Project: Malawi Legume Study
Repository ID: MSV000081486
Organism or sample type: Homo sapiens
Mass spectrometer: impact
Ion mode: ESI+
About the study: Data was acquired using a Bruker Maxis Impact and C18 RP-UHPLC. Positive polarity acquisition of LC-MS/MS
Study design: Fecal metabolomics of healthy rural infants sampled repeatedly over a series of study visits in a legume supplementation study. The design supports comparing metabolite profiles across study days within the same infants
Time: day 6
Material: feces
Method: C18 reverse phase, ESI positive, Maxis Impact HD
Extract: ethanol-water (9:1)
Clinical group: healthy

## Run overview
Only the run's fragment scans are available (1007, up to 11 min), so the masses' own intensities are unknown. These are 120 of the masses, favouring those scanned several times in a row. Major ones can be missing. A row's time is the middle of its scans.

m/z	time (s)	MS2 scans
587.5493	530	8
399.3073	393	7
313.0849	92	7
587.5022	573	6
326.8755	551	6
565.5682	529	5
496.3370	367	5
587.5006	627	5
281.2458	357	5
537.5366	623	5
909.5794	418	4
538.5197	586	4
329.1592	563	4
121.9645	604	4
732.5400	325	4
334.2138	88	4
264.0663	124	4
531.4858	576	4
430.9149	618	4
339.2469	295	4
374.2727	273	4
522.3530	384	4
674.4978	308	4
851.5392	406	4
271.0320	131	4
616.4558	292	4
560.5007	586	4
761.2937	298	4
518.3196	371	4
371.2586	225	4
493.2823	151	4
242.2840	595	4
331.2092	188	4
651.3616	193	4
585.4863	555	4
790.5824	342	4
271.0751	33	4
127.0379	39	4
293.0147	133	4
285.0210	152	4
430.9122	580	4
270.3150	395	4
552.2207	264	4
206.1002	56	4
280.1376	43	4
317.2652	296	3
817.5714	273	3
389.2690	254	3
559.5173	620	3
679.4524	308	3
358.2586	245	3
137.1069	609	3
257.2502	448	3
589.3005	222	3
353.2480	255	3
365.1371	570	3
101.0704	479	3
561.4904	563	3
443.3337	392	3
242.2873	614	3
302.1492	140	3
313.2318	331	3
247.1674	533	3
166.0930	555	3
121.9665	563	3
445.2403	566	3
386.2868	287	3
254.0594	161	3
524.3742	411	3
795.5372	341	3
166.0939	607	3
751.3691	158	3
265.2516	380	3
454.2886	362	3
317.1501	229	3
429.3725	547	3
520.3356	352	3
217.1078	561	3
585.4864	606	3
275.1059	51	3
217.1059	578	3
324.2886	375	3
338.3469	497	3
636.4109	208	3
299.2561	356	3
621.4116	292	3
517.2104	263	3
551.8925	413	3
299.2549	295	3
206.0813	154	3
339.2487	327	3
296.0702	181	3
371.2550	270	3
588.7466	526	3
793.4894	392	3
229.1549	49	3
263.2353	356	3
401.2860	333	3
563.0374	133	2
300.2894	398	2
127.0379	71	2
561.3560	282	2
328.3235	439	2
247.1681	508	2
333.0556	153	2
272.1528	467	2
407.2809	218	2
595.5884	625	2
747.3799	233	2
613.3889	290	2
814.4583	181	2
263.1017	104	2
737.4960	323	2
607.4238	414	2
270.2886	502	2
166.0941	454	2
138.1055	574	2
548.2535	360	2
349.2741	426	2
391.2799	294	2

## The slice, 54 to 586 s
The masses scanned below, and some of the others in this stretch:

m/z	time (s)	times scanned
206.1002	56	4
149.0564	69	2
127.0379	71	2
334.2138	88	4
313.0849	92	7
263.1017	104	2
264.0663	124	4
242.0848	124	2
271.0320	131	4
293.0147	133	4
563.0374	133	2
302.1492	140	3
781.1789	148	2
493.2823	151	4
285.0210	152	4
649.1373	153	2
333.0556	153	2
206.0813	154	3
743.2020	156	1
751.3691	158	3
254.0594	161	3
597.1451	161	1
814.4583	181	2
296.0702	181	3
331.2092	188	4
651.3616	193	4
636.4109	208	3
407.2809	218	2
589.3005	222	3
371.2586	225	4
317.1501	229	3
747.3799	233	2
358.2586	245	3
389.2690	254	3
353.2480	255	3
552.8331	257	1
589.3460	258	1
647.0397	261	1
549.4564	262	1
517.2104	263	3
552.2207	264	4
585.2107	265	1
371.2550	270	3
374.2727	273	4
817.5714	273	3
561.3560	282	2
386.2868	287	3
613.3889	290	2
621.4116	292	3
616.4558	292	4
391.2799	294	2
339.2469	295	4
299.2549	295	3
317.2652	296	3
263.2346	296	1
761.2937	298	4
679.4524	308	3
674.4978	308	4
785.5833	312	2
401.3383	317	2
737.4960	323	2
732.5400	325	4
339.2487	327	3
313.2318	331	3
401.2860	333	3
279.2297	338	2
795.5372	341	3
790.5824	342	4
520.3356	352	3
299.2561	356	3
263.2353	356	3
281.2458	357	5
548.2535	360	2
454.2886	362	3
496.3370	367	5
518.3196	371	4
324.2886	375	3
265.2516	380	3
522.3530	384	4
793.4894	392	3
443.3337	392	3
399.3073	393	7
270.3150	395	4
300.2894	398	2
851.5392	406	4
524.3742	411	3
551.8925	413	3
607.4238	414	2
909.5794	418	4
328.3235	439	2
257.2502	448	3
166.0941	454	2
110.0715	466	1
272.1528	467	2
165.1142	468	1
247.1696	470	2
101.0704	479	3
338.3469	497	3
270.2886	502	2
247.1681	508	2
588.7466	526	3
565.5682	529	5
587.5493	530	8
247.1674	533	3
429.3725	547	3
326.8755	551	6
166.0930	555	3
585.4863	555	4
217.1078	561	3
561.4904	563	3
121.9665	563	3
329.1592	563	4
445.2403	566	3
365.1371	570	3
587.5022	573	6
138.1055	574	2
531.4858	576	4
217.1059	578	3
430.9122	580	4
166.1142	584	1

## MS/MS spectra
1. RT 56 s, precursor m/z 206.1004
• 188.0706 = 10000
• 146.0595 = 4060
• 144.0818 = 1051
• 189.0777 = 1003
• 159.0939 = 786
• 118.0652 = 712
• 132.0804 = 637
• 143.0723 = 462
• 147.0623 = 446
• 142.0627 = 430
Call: By mass alone: 144.0818 C10H10N+, 118.0652 C8H8N+.

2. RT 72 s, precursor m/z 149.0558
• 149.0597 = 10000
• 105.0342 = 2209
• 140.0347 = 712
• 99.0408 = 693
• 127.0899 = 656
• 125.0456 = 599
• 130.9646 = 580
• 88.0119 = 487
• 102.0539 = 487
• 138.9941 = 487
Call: By mass alone: 102.0539 C4H8NO2+.

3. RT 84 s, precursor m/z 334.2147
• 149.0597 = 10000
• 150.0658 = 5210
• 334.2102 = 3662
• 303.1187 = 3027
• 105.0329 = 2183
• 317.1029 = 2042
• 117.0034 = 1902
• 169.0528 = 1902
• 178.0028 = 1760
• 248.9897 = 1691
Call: Best ion formula, uncertain: C18H28N3O3+. A better scan would help confirm this.
Peak assignments:
- m/z 334.2102 precursor
- m/z 150.0658 C7H8N3O+
- m/z 149.0597 C9H9O2+
- m/z 105.0329 C7H5O+

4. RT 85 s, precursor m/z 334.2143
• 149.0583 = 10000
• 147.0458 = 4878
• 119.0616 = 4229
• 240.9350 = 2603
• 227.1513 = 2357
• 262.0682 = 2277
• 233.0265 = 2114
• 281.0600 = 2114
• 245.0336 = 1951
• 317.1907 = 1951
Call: Best ion formula, uncertain: C18H28N3O3+. A better scan would help confirm this. Much of the strong signal is not assigned to this ion.

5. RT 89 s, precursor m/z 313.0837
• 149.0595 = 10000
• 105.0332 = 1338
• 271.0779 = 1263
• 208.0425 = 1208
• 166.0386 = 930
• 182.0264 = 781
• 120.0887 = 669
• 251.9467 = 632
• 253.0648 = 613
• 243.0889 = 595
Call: Tentatively Acetaminophen mercapturate, CC(=O)Nc1ccc(O)c(SCC(NC(C)=O)C(=O)O)c1 (C13H16N2O5S, [M+H]+). Class: Carboxylic acids and derivatives. A better scan would help confirm this.
Peak assignments:
- m/z 253.0648 C11H13N2O3S+
- m/z 208.0425 C10H10NO2S+
- m/z 182.0264 C8H8NO2S+
- m/z 149.0595 C9H9O2+
- m/z 105.0332 C7H5O+
Candidates for C13H16N2O5S [M+H]+, with the chance of each:
- Acetaminophen mercapturate, CC(=O)Nc1ccc(O)c(SCC(NC(C)=O)C(=O)O)c1: 0.67
- not listed: 0.33

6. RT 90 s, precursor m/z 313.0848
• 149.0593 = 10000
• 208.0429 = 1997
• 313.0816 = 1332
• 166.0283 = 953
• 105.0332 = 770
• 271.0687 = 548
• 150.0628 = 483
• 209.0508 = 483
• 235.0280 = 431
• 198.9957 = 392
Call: Tentatively Acetaminophen mercapturate, CC(=O)Nc1ccc(O)c(SCC(NC(C)=O)C(=O)O)c1 (C13H16N2O5S, [M+H]+). A better scan would help confirm this.
Peak assignments:
- m/z 208.0429 C10H10NO2S+
- m/z 149.0593 C9H9O2+
- m/z 105.0332 C7H5O+
Candidates for C13H16N2O5S [M+H]+, with the chance of each:
- Acetaminophen mercapturate, CC(=O)Nc1ccc(O)c(SCC(NC(C)=O)C(=O)O)c1: 0.69
- not listed: 0.31

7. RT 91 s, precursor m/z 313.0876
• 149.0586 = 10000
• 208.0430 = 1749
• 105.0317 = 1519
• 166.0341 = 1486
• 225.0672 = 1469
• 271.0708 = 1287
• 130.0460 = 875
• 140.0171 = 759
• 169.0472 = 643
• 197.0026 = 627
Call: Tentatively Acetaminophen mercapturate, CC(=O)Nc1ccc(O)c(SCC(NC(C)=O)C(=O)O)c1 (C13H16N2O5S, [M+H]+). A better scan would help confirm this.
Peak assignments:
- m/z 225.0672 C13H9N2O2+
- m/z 208.0430 C10H10NO2S+
- m/z 197.0026 C7H5N2O3S+
- m/z 149.0586 C9H9O2+
- m/z 140.0171 C6H6NOS+
Candidates for C13H16N2O5S [M+H]+, with the chance of each:
- Acetaminophen mercapturate, CC(=O)Nc1ccc(O)c(SCC(NC(C)=O)C(=O)O)c1: 0.67
- not listed: 0.33

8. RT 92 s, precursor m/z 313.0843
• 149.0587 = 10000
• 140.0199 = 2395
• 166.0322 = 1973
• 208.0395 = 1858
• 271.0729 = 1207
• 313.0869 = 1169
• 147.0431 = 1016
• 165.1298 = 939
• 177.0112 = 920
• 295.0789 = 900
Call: Tentatively Acetaminophen mercapturate, CC(=O)Nc1ccc(O)c(SCC(NC(C)=O)C(=O)O)c1 (C13H16N2O5S, [M+H]+). A better scan would help confirm this.
Peak assignments:
- m/z 313.0869 precursor
- m/z 271.0729 C11H15N2O4S+
- m/z 177.0112 C8H5N2OS+
- m/z 166.0322 C8H8NOS+
- m/z 149.0587 C9H9O2+
- m/z 147.0431 C9H7O2+
Candidates for C13H16N2O5S [M+H]+, with the chance of each:
- Acetaminophen mercapturate, CC(=O)Nc1ccc(O)c(SCC(NC(C)=O)C(=O)O)c1: 0.70
- not listed: 0.30

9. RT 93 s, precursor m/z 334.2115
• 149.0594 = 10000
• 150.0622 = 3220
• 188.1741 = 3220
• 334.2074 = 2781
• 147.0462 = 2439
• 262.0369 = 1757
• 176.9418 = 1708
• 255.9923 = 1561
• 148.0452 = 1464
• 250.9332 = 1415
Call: Best ion formula, uncertain: C18H28N3O3+. A better scan would help confirm this.

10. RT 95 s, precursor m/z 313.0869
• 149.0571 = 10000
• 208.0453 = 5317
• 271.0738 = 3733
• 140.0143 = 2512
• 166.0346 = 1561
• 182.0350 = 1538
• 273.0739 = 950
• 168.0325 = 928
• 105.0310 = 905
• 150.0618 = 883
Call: Composition C13H17N2O5S+; not identified further. A better scan would help confirm this.

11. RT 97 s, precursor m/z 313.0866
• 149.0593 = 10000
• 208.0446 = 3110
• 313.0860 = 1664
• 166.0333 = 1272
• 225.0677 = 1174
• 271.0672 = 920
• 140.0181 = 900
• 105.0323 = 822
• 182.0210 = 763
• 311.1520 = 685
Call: Tentatively Acetaminophen mercapturate, CC(=O)Nc1ccc(O)c(SCC(NC(C)=O)C(=O)O)c1 (C13H16N2O5S, [M+H]+). A better scan would help confirm this.
Peak assignments:
- m/z 313.0860 precursor
- m/z 166.0333 C8H8NOS+
- m/z 149.0593 C9H9O2+
- m/z 105.0323 C7H5O+
Candidates for C13H16N2O5S [M+H]+, with the chance of each:
- Acetaminophen mercapturate, CC(=O)Nc1ccc(O)c(SCC(NC(C)=O)C(=O)O)c1: 0.69
- not listed: 0.31

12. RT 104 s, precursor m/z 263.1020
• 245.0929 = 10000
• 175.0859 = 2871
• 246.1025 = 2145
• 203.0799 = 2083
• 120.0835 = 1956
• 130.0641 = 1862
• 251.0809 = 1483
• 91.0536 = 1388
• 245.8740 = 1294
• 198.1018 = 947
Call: Best ion formula, uncertain: C13H15N2O4+.
Peak assignments:
- m/z 245.0929 C13H13N2O3+
- m/z 175.0859 C10H11N2O+
- m/z 130.0641 C9H8N+
- m/z 91.0536 C7H7+

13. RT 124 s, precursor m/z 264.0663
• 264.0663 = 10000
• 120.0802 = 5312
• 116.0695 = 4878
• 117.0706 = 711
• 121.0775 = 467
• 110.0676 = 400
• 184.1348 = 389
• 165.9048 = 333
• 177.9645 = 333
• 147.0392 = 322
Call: Formula candidates: C16H10NO3+ 0.57. If right, neutral C16H9NO3, [M+H]+.

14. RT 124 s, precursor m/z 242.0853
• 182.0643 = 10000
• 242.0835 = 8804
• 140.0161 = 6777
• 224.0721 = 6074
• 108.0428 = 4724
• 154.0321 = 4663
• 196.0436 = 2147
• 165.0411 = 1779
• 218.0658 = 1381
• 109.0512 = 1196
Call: Precursor loses C2H6O to 196.0436, C2H4O2 to 182.0643.

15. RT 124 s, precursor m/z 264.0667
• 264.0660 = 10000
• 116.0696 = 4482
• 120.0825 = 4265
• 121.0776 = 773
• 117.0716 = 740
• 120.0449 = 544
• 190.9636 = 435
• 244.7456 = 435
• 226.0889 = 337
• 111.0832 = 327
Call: Formula candidates: C13H11FNO4+ 0.10.

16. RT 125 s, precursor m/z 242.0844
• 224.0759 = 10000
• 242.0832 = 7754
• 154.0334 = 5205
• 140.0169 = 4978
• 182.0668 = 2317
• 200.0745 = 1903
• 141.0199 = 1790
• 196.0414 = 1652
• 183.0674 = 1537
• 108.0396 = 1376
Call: Best ion formula, uncertain: C11H16NO3S+.
Peak assignments:
- m/z 242.0832 precursor
- m/z 224.0759 C11H14NO2S+
- m/z 200.0745 C9H14NO2S+
- m/z 196.0414 C9H10NO2S+
- m/z 154.0334 C7H8NOS+
- m/z 140.0169 C6H6NOS+

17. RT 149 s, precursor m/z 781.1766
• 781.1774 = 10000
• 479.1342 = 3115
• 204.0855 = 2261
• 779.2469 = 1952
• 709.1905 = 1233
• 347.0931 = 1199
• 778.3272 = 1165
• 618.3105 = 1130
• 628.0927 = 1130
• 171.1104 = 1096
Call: Best ion formula, uncertain: C32H38NaO21+. A better scan would help confirm this.

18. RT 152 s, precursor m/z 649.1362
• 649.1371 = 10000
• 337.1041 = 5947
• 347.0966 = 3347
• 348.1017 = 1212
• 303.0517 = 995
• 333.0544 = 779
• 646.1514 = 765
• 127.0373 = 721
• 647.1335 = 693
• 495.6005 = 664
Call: Composition C27H30NaO17+; not identified further.
Peak assignments:
- m/z 649.1371 precursor
- m/z 337.1041 C18H18NaO5+
- m/z 303.0517 C15H11O7+
- m/z 127.0373 C4H8NaO3+

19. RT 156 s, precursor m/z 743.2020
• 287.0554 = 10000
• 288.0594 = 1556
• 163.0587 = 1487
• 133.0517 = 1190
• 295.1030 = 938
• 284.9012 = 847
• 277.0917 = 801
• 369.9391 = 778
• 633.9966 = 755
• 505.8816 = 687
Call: Composition C32H39O20+; not identified further. Class: Flavonoids.
Peak assignments:
- m/z 295.1030 C11H19O9+
- m/z 287.0554 C15H11O6+
- m/z 277.0917 C11H17O8+

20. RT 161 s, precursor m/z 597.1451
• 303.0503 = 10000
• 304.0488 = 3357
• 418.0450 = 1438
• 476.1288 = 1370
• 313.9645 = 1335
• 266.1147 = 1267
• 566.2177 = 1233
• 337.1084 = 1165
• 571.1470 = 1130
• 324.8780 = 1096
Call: Composition C26H29O16+; not identified further.
Peak assignments:
- m/z 337.1084 C20H17O5+
- m/z 303.0503 C15H11O7+

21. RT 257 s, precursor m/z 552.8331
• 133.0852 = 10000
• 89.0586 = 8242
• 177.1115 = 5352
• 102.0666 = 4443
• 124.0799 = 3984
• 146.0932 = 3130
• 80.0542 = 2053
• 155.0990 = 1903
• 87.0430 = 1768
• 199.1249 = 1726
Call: By mass alone: 89.0586 C4H9O2+, 87.0430 C4H7O2+. Often a marker: 89.0586 (polyethylene glycol unit); isomers are possible.

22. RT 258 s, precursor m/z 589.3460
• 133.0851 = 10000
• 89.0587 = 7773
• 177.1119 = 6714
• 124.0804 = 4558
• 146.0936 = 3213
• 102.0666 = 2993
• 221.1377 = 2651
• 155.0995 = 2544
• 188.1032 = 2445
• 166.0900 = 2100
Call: By mass alone: 89.0587 C4H9O2+. Often a marker: 89.0587 (polyethylene glycol unit); isomers are possible.

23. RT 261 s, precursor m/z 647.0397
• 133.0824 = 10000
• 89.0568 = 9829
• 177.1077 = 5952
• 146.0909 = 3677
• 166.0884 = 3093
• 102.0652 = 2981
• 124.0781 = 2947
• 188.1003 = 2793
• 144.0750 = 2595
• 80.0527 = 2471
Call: By mass alone: 102.0652 C3H8N3O+.

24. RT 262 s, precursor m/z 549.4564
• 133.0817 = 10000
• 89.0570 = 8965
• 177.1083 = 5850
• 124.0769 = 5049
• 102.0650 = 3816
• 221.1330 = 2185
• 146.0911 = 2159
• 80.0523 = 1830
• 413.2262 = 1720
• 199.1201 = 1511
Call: By mass alone: 124.0769 C7H10NO+, 102.0650 C3H8N3O+.

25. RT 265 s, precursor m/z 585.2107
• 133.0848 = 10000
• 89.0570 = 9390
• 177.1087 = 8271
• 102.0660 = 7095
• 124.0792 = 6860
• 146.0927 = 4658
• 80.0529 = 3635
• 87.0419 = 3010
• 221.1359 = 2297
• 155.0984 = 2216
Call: No confident match or formula.

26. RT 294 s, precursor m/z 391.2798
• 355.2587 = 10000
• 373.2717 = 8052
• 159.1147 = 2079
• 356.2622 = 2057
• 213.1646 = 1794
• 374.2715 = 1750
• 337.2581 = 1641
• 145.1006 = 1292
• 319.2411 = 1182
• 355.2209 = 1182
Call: C19H39N2O6+ fits the precursor's mass; [M+H]+ of C19H38N2O6. Structure not assigned.
Peak assignments:
- m/z 373.2717 C19H37N2O5+
- m/z 355.2587 C19H35N2O4+
- m/z 337.2581 C17H37O6+
- m/z 213.1646 C16H21+
- m/z 145.1006 C11H13+

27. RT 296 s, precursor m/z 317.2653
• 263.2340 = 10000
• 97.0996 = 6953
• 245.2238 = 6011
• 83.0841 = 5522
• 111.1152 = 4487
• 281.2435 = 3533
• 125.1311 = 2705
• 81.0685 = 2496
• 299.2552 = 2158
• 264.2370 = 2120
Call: Precursor loses H2O to 299.2552, 2 H2O to 281.2435, 3 H2O to 263.2340.

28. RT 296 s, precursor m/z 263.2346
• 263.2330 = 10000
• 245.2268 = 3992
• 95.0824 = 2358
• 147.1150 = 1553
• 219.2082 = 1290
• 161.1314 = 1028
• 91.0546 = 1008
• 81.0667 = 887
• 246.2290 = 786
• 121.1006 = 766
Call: No annotation.

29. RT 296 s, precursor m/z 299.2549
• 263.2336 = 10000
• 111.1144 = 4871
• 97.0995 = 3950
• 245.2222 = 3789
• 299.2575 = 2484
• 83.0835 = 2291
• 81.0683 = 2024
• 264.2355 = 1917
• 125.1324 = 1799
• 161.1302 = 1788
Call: Precursor loses 2 H2O to 263.2336, 3 H2O to 245.2222.

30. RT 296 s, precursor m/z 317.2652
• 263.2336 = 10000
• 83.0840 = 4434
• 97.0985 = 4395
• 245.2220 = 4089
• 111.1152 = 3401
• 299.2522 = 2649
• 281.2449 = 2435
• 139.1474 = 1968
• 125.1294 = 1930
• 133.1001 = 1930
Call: Precursor loses 2 H2O to 281.2449, 3 H2O to 263.2336.

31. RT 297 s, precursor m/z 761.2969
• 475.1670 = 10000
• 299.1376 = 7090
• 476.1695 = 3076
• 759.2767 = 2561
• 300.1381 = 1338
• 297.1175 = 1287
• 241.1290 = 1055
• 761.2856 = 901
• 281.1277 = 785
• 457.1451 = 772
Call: Best ion formula, uncertain: C39H45N4O12+. A better scan would help confirm this.
Peak assignments:
- m/z 457.1451 C19H25N2O11+
- m/z 281.1277 C17H17N2O2+
Candidates for C39H44N4O12 [M+H]+, with the chance of each:
- Bilirubin glucuronide, C=CC1=C(C)C(=Cc2[nH]c(Cc3[nH]c(C=C4NC(=O)C(C)=C4C=C)c(C)c3CCC(=O)O)c(CCC(=O)OC3OC(C(=O)O)C(O)C(O)C3O)c2C)NC1=O: 0.22
- mono(glucosyluronic acid)bilirubin, C=CC1=C(C)C(=Cc2[nH]c(Cc3[nH]c(C=C4NC(=O)C(C)=C4C=C)c(C)c3CCC(=O)OC3OC(C(=O)O)C(O)C(O)C3O)c(CCC(=O)O)c2C)NC1=O: 0.10
- C=CC1=C(C)C(=Cc2[nH]c(Cc3[nH]c(C=C4NC(=O)C(C)=C4C=C)c(C)c3CCC(=O)O)c(CCC(=O)OC3C(O)OC(C(=O)O)C(O)C3O)c2C)NC1=O: 0.04
- not listed: 0.64

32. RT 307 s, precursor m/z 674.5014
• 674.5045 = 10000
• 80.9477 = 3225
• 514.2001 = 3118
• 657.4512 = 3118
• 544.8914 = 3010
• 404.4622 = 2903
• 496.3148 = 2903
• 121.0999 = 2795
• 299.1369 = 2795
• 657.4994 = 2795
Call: Best ion formula, uncertain: C33H72NO12+. A better scan would help confirm this. Much of the strong signal is not assigned to this ion.

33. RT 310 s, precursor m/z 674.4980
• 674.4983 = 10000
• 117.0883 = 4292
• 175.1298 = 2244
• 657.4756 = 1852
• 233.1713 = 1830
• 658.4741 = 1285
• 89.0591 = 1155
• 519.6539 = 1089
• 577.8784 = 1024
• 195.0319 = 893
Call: By mass alone: 89.0591 C4H9O2+. Often a marker: 89.0591 (polyethylene glycol unit); isomers are possible.

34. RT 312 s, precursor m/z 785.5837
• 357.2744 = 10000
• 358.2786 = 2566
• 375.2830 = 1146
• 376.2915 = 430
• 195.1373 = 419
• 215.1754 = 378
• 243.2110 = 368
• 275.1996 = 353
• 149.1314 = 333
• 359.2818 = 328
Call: Best ion formula, uncertain: C48H79O8+. The selected precursor is its M+2 isotope peak.

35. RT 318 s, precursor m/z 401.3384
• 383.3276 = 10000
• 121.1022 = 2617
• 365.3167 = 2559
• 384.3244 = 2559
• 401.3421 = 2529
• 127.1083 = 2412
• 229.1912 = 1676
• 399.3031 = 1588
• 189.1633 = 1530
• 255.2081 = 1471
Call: Composition C27H45O2+; not identified further. A better scan would help confirm this.

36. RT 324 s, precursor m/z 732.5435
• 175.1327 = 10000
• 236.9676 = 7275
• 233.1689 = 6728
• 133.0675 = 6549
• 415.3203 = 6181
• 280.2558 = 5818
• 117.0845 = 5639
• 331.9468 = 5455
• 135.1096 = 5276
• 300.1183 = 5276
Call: Best ion formula, uncertain: C36H78NO13+. A better scan would help confirm this. Much of the strong signal is not assigned to this ion.

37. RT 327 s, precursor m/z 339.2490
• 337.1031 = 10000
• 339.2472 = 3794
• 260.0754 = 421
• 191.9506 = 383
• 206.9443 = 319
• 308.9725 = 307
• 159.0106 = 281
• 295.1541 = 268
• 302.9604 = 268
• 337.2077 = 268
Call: Best ion formula, uncertain: C18H36NaO4+. A better scan would help confirm this. Much of the strong signal is not assigned to this ion.

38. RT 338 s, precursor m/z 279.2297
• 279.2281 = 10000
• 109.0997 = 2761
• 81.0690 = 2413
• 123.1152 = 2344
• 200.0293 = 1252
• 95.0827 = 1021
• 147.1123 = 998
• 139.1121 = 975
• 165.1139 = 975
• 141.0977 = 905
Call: Not annotated.

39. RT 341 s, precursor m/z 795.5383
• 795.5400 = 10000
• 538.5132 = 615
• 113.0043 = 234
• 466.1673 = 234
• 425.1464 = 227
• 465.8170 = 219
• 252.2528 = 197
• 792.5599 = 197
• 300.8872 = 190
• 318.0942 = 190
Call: Best ion formula, uncertain: C39H80NaO14+. This ion alone may not settle the call.

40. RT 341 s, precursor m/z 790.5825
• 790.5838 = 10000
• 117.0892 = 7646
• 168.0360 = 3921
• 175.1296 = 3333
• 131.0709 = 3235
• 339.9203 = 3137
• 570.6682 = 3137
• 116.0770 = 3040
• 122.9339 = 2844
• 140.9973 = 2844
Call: Best ion formula, uncertain: C39H84NO14+. This ion alone may not settle the call. Much of the strong signal is not assigned to this ion.

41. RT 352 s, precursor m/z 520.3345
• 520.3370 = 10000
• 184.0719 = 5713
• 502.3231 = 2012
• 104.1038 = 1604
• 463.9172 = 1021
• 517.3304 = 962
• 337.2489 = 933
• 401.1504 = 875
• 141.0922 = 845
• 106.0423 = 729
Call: Precursor loses H2O to 502.3231. By mass alone: 141.0922 C8H13O2+.

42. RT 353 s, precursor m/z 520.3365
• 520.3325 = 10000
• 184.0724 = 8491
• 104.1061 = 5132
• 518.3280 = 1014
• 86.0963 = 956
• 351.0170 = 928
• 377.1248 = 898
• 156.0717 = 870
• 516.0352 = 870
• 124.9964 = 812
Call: By mass alone: 104.1061 C5H14NO+, 86.0963 C5H12N+. Often a marker: 104.1061 (choline); isomers are possible. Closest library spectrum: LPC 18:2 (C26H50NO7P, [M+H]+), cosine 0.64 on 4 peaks; too weak to name it.

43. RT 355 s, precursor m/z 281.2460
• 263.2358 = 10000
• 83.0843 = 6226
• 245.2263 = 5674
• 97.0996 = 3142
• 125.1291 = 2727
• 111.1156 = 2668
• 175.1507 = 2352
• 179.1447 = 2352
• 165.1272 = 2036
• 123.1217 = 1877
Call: C18H33O2+; most likely C18H32O2 as [M+H]+. No structure assigned.
Peak assignments:
- m/z 263.2358 C18H31O+
- m/z 245.2263 C18H29+
- m/z 165.1272 C11H17O+
- m/z 111.1156 C8H15+
- m/z 83.0843 C6H11+

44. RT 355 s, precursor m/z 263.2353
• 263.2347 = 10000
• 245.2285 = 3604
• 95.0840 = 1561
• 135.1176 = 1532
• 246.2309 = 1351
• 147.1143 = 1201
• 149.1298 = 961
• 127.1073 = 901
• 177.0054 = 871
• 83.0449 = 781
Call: Appears at about the same time as scan 43, and together they fit one molecule, C18H32O2, as [M+H]+ there and [M+H-H2O]+ here. The ion is then C18H31O+.

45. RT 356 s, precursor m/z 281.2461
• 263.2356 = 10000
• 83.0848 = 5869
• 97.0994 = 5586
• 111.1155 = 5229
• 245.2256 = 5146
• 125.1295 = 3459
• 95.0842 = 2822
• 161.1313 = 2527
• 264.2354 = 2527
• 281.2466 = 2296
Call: Composition C18H33O2+; not identified further. A better scan would help confirm this.

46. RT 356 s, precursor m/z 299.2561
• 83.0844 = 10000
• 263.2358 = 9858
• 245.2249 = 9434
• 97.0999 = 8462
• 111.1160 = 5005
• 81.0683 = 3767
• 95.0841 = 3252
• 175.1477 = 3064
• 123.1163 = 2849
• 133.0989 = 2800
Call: Composition C18H35O3+; not identified further.
Peak assignments:
- m/z 263.2358 C18H31O+
- m/z 245.2249 C18H29+
- m/z 123.1163 C9H15+
- m/z 111.1160 C8H15+
- m/z 97.0999 C7H13+
- m/z 83.0844 C6H11+

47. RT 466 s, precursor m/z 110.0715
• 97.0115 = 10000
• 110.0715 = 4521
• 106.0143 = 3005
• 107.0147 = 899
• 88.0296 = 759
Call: C5H8N3+; most likely C5H7N3 as [M+H]+. No structure assigned. Much of the strong signal is not assigned to this ion.

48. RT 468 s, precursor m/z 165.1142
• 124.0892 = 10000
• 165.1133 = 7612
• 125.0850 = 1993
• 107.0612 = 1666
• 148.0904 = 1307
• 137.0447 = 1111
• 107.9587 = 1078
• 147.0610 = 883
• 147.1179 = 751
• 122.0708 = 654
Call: Best ion formula, uncertain: C8H13N4+. A better scan would help confirm this. Much of the strong signal is not assigned to this ion.

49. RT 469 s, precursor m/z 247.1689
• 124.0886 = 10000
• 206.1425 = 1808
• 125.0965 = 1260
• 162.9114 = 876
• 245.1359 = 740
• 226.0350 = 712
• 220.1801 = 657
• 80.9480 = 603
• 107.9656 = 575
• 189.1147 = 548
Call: Composition C12H19N6+; not identified further. A better scan would help confirm this. Much of the strong signal is not assigned to this ion.

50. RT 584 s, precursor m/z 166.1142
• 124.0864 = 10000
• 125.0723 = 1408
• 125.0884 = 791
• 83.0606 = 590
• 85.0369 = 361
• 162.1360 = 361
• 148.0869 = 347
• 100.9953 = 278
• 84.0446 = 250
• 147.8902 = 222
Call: Not annotated.

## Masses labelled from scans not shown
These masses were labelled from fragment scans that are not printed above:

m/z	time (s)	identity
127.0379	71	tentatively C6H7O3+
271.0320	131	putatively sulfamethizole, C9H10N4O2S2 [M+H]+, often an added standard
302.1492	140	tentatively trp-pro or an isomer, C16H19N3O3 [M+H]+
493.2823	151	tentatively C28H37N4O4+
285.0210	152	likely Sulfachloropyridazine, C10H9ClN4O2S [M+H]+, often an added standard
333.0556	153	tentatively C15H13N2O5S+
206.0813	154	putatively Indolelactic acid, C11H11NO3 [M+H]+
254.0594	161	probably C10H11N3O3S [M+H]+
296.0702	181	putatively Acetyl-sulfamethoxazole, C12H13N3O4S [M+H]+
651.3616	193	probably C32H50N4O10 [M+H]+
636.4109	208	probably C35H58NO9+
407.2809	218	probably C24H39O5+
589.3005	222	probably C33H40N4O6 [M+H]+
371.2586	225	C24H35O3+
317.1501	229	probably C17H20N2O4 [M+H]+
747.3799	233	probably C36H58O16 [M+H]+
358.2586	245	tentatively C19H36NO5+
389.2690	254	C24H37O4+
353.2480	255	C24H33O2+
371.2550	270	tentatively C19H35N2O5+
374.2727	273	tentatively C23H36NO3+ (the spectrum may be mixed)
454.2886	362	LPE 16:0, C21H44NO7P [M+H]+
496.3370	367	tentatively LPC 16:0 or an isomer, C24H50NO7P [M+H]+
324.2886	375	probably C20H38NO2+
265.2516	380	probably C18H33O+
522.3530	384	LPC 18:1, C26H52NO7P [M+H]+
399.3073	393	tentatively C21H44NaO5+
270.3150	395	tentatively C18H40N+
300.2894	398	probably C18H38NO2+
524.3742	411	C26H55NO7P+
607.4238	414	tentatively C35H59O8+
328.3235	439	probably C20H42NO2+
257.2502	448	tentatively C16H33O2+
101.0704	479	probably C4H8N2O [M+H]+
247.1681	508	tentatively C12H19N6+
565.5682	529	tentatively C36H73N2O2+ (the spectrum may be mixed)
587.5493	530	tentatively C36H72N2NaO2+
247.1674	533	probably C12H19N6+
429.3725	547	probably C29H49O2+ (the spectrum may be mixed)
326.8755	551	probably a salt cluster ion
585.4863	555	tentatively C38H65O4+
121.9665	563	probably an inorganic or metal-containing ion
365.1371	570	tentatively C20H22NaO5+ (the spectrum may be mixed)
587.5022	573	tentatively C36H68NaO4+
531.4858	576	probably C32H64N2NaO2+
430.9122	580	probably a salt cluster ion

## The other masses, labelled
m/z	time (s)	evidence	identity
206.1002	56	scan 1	unknown
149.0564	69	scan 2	unknown
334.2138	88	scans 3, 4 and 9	tentatively C18H28N3O3+
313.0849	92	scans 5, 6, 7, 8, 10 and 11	tentatively Acetaminophen mercapturate, C13H16N2O5S [M+H]+
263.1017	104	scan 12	tentatively C13H15N2O4+
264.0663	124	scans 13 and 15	unknown
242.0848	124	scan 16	tentatively C11H16NO3S+
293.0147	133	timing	probably [M+Na]+ of the molecule that gives 271.0320 (putatively sulfamethizole), often an added standard
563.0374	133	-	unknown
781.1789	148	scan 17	tentatively C32H38NaO21+
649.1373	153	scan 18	C27H30NaO17+
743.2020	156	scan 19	C32H39O20+
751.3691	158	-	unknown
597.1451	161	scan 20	C26H29O16+
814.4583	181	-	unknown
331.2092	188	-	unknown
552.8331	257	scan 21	unknown
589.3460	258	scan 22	unknown
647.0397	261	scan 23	unknown
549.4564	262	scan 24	unknown
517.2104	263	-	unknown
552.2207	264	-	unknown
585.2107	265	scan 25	unknown
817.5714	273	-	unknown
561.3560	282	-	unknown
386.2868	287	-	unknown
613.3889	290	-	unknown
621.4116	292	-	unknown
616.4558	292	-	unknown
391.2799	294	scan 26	probably C19H38N2O6 [M+H]+
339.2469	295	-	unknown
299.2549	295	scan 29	unknown
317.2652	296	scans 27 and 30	unknown
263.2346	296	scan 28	unknown
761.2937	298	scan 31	tentatively C39H45N4O12+
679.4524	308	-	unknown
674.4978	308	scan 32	tentatively C33H72NO12+ (the spectrum may be mixed)
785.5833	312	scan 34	perhaps an isotope peak of C48H79O8+
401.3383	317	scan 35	probably C27H45O2+
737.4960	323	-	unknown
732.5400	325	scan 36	tentatively C36H78NO13+ (the spectrum may be mixed)
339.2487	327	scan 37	tentatively C18H36NaO4+ (the spectrum may be mixed)
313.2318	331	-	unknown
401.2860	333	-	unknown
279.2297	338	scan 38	unknown
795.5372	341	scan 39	tentatively C39H80NaO14+
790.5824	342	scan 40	tentatively C39H84NO14+ (the spectrum may be mixed)
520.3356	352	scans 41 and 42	unknown
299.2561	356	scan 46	C18H35O3+
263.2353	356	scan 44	tentatively C18H31O+
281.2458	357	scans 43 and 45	probably C18H32O2 [M+H]+
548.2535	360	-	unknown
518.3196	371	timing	probably [M+Na]+ of the molecule that gives 496.3370 (tentatively LPC 16:0 or an isomer)
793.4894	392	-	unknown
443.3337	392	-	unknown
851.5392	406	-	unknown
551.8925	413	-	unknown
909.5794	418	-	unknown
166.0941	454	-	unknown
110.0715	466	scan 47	probably C5H7N3 [M+H]+ (the spectrum may be mixed)
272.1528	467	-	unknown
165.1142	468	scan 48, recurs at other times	tentatively C8H13N4+ (the spectrum may be mixed) (perhaps background, or a peak's tail)
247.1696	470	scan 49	probably C12H19N6+ (the spectrum may be mixed)
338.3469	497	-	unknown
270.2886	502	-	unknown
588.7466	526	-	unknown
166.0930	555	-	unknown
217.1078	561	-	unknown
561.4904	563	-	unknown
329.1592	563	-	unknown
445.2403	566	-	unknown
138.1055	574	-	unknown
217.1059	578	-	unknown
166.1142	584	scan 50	unknown

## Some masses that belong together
- At 131 s, 2 masses probably come from one molecule, putatively sulfamethizole (C9H10N4O2S2), often an added standard: 271.0320 [M+H]+ and 293.0147 [M+Na]+.
- At 367 s, 2 masses probably come from one molecule, tentatively LPC 16:0 or an isomer (C24H50NO7P): 496.3370 [M+H]+ and 518.3196 [M+Na]+.